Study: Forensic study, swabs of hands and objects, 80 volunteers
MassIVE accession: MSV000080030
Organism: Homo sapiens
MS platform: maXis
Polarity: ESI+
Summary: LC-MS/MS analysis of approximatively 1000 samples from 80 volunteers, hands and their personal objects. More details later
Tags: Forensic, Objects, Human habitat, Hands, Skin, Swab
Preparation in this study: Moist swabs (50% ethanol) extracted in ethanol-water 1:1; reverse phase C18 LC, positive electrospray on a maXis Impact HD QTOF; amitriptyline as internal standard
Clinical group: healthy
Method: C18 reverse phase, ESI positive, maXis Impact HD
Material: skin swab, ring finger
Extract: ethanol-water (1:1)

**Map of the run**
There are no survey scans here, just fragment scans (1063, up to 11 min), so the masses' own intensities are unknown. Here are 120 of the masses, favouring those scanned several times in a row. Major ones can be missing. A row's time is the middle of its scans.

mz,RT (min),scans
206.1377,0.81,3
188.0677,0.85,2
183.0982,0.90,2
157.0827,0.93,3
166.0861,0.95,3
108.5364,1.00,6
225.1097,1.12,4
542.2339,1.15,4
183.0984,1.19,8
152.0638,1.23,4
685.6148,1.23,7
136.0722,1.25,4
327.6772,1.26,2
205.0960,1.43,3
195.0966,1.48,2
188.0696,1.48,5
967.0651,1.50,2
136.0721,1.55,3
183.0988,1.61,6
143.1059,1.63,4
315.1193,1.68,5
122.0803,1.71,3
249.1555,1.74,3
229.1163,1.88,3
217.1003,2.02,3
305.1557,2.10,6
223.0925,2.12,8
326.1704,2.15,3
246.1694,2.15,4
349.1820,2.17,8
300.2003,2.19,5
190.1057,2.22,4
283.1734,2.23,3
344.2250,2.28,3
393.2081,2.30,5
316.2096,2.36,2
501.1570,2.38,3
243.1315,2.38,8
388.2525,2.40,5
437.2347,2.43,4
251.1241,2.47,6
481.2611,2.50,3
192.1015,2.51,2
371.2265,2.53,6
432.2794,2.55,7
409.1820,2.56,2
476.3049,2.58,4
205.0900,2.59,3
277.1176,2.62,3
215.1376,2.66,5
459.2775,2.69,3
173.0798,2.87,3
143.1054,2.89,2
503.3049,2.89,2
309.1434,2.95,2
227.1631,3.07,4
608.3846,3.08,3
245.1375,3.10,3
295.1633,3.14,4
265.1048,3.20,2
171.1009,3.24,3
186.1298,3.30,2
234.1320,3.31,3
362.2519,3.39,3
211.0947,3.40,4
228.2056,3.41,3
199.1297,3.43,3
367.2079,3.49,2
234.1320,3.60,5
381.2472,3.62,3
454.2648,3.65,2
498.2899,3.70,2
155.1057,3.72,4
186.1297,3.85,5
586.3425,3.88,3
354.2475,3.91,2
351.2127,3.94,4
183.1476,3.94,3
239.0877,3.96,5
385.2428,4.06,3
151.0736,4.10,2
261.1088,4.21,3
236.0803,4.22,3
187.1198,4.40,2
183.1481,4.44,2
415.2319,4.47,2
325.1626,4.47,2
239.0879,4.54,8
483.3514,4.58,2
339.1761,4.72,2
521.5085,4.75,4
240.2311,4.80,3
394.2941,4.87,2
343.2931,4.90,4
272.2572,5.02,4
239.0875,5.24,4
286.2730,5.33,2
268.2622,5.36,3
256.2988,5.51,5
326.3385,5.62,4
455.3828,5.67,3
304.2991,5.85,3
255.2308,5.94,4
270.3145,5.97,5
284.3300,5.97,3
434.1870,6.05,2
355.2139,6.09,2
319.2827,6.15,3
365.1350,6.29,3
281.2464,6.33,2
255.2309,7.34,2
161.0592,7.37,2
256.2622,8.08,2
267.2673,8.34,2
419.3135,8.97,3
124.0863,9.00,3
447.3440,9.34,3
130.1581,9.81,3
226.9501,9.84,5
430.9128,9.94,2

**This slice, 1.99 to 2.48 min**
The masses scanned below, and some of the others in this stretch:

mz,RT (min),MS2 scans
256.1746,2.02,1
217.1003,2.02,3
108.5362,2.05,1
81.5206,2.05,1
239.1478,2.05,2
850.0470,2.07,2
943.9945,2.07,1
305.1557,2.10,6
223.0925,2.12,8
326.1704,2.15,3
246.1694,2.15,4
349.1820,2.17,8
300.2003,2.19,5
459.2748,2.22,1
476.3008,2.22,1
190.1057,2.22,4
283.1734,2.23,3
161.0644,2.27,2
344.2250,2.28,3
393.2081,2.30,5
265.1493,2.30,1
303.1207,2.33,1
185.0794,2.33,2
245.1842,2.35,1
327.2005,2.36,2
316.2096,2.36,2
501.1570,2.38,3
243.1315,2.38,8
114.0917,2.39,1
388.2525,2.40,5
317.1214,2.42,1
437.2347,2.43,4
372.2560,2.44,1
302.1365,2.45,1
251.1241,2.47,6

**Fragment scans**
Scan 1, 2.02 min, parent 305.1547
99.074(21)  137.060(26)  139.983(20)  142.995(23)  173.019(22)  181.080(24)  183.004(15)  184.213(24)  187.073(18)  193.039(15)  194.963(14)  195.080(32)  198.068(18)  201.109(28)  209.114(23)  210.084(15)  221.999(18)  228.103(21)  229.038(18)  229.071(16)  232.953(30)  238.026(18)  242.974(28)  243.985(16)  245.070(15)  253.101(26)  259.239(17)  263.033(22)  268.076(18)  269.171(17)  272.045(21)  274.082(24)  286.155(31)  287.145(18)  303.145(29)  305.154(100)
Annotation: Ion formula probably C12H26NaO7+. This ion alone may not settle the call. Some main peaks are unassigned, so the spectrum may be mixed.

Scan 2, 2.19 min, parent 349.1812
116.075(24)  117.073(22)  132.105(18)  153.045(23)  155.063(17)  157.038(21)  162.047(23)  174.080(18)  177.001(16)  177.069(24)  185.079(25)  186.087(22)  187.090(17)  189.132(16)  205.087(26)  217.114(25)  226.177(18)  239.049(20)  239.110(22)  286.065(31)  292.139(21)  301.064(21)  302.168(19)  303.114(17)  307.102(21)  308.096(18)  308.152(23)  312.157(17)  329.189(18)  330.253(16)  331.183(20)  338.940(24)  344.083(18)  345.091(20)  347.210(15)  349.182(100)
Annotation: Ion formula probably C14H30NaO8+. This ion alone may not settle the call. Some main peaks are unassigned, so the spectrum may be mixed.

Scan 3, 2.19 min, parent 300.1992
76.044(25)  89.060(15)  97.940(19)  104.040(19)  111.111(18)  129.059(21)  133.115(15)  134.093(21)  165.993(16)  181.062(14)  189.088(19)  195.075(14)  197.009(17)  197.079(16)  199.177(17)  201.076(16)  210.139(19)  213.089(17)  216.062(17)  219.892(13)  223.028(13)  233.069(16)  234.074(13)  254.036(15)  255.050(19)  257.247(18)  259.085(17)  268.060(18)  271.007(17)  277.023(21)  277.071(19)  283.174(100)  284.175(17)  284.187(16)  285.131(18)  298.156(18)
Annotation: Ion formula probably C12H30NO7+. A better scan would help confirm this. Some main peaks are unassigned, so the spectrum may be mixed.

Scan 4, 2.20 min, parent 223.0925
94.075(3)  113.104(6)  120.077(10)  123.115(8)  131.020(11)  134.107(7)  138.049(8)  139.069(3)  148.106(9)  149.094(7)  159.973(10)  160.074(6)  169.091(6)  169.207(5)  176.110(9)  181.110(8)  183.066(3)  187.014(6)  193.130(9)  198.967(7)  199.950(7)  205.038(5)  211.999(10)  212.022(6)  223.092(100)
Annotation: Ion formula probably C10H16NaO4+. This ion alone may not settle the call.

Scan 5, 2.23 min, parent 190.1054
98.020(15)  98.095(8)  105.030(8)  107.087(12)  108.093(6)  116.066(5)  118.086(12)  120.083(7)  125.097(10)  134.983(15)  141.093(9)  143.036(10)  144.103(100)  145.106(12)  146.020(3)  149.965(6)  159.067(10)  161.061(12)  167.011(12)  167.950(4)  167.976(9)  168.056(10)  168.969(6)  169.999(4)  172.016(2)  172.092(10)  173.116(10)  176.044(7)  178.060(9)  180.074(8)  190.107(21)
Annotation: Composition C8H16NO4+; not identified further. A better scan would help confirm this.

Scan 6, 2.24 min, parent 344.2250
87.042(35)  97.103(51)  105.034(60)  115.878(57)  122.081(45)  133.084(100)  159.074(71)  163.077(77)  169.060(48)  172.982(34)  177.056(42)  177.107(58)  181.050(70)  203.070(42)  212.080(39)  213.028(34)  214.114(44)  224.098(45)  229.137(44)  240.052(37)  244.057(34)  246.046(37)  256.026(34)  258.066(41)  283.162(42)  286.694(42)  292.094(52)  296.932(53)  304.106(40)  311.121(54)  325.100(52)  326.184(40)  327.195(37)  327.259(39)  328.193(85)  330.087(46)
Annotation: Ion formula probably C14H34NO8+. A better scan would help confirm this. Some main peaks are unassigned, so the spectrum may be mixed.

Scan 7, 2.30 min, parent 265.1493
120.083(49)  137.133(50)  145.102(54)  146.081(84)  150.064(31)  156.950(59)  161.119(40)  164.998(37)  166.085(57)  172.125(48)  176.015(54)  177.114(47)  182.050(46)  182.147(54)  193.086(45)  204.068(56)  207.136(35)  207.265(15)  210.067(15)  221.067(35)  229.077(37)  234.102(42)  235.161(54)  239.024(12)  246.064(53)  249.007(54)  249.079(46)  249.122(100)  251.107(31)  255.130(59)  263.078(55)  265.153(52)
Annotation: Low-mass fragments fit 146.081 C6H12NO3+, 145.102 C11H13+. No formula scored well. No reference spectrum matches.

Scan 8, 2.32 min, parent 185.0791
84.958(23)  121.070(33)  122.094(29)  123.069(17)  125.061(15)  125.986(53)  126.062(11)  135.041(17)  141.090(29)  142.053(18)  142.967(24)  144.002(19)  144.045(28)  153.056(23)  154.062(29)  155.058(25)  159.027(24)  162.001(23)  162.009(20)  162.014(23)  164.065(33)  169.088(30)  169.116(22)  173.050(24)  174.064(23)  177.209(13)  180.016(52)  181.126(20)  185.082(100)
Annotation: Composition C9H13O4+; not identified further. A better scan would help confirm this. Some main peaks are unassigned, so the spectrum may be mixed.

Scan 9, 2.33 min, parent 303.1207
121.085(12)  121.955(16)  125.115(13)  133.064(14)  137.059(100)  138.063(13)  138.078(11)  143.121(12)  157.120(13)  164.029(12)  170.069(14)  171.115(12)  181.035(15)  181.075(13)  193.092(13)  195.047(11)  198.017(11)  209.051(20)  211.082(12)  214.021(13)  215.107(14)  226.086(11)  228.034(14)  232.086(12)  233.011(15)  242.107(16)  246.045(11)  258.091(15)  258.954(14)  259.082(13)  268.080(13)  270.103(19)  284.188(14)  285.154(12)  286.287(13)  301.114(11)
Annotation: Ion formula probably C17H19O5+. A better scan would help confirm this. Some main peaks are unassigned, so the spectrum may be mixed.

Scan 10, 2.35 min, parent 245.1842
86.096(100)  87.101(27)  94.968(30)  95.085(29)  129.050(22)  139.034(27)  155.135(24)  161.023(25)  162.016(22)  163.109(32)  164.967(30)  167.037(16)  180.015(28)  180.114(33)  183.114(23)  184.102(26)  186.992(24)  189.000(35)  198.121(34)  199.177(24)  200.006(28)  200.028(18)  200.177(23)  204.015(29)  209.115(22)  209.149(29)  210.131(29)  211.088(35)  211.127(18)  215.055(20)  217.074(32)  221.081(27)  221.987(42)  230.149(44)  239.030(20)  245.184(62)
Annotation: Low-mass fragments fit 95.085 C7H11+, 86.096 C5H12N+. Commonly read as 86.096 (leucine or isoleucine immonium), though other structures fit. No formula scored well. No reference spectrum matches.

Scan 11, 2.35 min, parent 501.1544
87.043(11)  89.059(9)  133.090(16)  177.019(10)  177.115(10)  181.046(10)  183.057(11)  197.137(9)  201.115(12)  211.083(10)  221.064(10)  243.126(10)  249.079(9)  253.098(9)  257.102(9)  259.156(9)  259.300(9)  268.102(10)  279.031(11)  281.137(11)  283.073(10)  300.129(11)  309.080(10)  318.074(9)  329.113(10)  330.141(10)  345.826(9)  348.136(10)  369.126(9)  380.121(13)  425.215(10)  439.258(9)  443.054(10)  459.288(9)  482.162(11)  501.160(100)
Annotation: Ion formula probably C20H30NaO13+. This ion alone may not settle the call.

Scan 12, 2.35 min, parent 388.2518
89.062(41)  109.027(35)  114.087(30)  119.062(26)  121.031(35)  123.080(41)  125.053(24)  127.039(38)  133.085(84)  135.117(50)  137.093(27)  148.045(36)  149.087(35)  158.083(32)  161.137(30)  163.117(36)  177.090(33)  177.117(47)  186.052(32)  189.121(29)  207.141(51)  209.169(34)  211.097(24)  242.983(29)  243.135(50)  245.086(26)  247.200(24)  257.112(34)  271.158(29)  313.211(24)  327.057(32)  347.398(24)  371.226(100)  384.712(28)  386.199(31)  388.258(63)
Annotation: Losses from the precursor: NH3 to 371.226. Low-mass fragments fit 135.117 C10H15+. No formula scored well. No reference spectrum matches.

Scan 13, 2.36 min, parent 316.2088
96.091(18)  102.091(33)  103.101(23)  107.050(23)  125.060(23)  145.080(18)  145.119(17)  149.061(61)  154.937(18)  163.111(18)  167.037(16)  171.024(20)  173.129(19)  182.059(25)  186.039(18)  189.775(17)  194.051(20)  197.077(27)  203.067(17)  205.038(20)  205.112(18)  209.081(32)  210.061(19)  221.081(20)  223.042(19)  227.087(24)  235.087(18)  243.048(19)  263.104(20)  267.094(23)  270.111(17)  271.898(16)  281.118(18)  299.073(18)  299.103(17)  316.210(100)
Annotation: Low-mass fragments fit 107.050 C7H7O+, 102.091 C5H12NO+. No formula scored well. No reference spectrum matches.

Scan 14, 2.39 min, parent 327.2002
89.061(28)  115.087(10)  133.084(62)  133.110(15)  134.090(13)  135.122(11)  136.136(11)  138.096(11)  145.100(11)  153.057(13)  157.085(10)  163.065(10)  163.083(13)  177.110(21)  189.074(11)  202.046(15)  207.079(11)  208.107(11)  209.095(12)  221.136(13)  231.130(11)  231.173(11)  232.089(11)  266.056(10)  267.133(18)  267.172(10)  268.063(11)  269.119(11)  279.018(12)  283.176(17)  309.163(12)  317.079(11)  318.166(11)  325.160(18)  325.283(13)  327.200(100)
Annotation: Ion formula probably C14H31O8+. Some main peaks are unassigned, so the spectrum may be mixed.

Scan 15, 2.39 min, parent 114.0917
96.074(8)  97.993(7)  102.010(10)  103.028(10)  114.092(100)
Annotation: Composition C6H12NO+; not identified further. A better scan would help confirm this.

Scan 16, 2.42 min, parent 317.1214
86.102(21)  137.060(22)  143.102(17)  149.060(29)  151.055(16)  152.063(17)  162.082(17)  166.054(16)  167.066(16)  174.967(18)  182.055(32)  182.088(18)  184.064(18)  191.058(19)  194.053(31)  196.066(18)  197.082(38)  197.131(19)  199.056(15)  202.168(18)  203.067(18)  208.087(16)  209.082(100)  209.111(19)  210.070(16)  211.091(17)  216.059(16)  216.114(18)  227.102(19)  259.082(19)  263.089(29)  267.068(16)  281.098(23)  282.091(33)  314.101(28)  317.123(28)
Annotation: Ion formula probably C14H21O8+. A better scan would help confirm this. Some main peaks are unassigned, so the spectrum may be mixed.

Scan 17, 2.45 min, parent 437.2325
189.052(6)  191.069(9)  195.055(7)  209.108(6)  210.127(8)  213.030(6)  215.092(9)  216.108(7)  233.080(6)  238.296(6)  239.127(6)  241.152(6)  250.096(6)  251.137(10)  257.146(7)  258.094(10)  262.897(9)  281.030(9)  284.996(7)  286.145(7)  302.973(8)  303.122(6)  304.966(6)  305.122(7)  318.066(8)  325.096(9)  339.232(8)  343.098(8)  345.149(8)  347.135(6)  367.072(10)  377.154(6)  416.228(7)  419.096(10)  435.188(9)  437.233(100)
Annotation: Ion formula probably C18H38NaO10+. This ion alone may not settle the call.

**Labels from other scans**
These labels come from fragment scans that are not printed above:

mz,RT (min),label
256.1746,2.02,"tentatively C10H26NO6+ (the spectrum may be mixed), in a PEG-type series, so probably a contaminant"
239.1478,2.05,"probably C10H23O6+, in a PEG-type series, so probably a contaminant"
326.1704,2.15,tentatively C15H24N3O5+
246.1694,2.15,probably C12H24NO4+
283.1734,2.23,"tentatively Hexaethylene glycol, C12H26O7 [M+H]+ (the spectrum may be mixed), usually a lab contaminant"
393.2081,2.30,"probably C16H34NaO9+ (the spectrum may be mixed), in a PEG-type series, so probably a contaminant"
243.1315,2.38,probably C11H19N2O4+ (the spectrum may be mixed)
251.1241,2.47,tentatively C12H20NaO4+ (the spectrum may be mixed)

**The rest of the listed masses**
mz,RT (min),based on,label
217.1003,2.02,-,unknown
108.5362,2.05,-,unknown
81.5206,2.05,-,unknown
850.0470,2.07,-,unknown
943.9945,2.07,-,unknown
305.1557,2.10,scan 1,"tentatively C12H26NaO7+ (the spectrum may be mixed), in a PEG-type series, so probably a contaminant"
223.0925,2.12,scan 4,tentatively C10H16NaO4+
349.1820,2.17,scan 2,"tentatively C14H30NaO8+ (the spectrum may be mixed), in a PEG-type series, so probably a contaminant"
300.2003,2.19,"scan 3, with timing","probably [M+NH4]+ of the molecule that gives 283.1734 (tentatively Hexaethylene glycol), usually a lab contaminant"
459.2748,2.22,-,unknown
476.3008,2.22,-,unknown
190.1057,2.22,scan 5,probably C8H16NO4+
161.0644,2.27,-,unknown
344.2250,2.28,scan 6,"tentatively C14H34NO8+ (the spectrum may be mixed), in a PEG-type series, so probably a contaminant"
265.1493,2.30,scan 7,unknown
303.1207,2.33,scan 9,tentatively C17H19O5+ (the spectrum may be mixed)
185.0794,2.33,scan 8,probably C9H13O4+ (the spectrum may be mixed)
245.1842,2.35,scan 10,unknown
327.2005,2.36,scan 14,"tentatively C14H31O8+ (the spectrum may be mixed), in a PEG-type series, so probably a contaminant"
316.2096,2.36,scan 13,unknown
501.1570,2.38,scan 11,tentatively C20H30NaO13+
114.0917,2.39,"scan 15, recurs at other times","probably C6H12NO+ (perhaps background, or a peak's tail)"
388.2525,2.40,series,"likely an ethoxylated polymer, one of a series 44.026 Da apart in neutral mass"
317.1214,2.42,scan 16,tentatively C14H21O8+ (the spectrum may be mixed)
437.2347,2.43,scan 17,"tentatively C18H38NaO10+, in a PEG-type series, so probably a contaminant"
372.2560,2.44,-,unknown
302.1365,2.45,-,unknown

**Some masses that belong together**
- At 2.23 min, 2 masses probably come from one molecule, tentatively Hexaethylene glycol (C12H26O7), usually a lab contaminant: 283.1734 [M+H]+ and 300.2003 [M+NH4]+.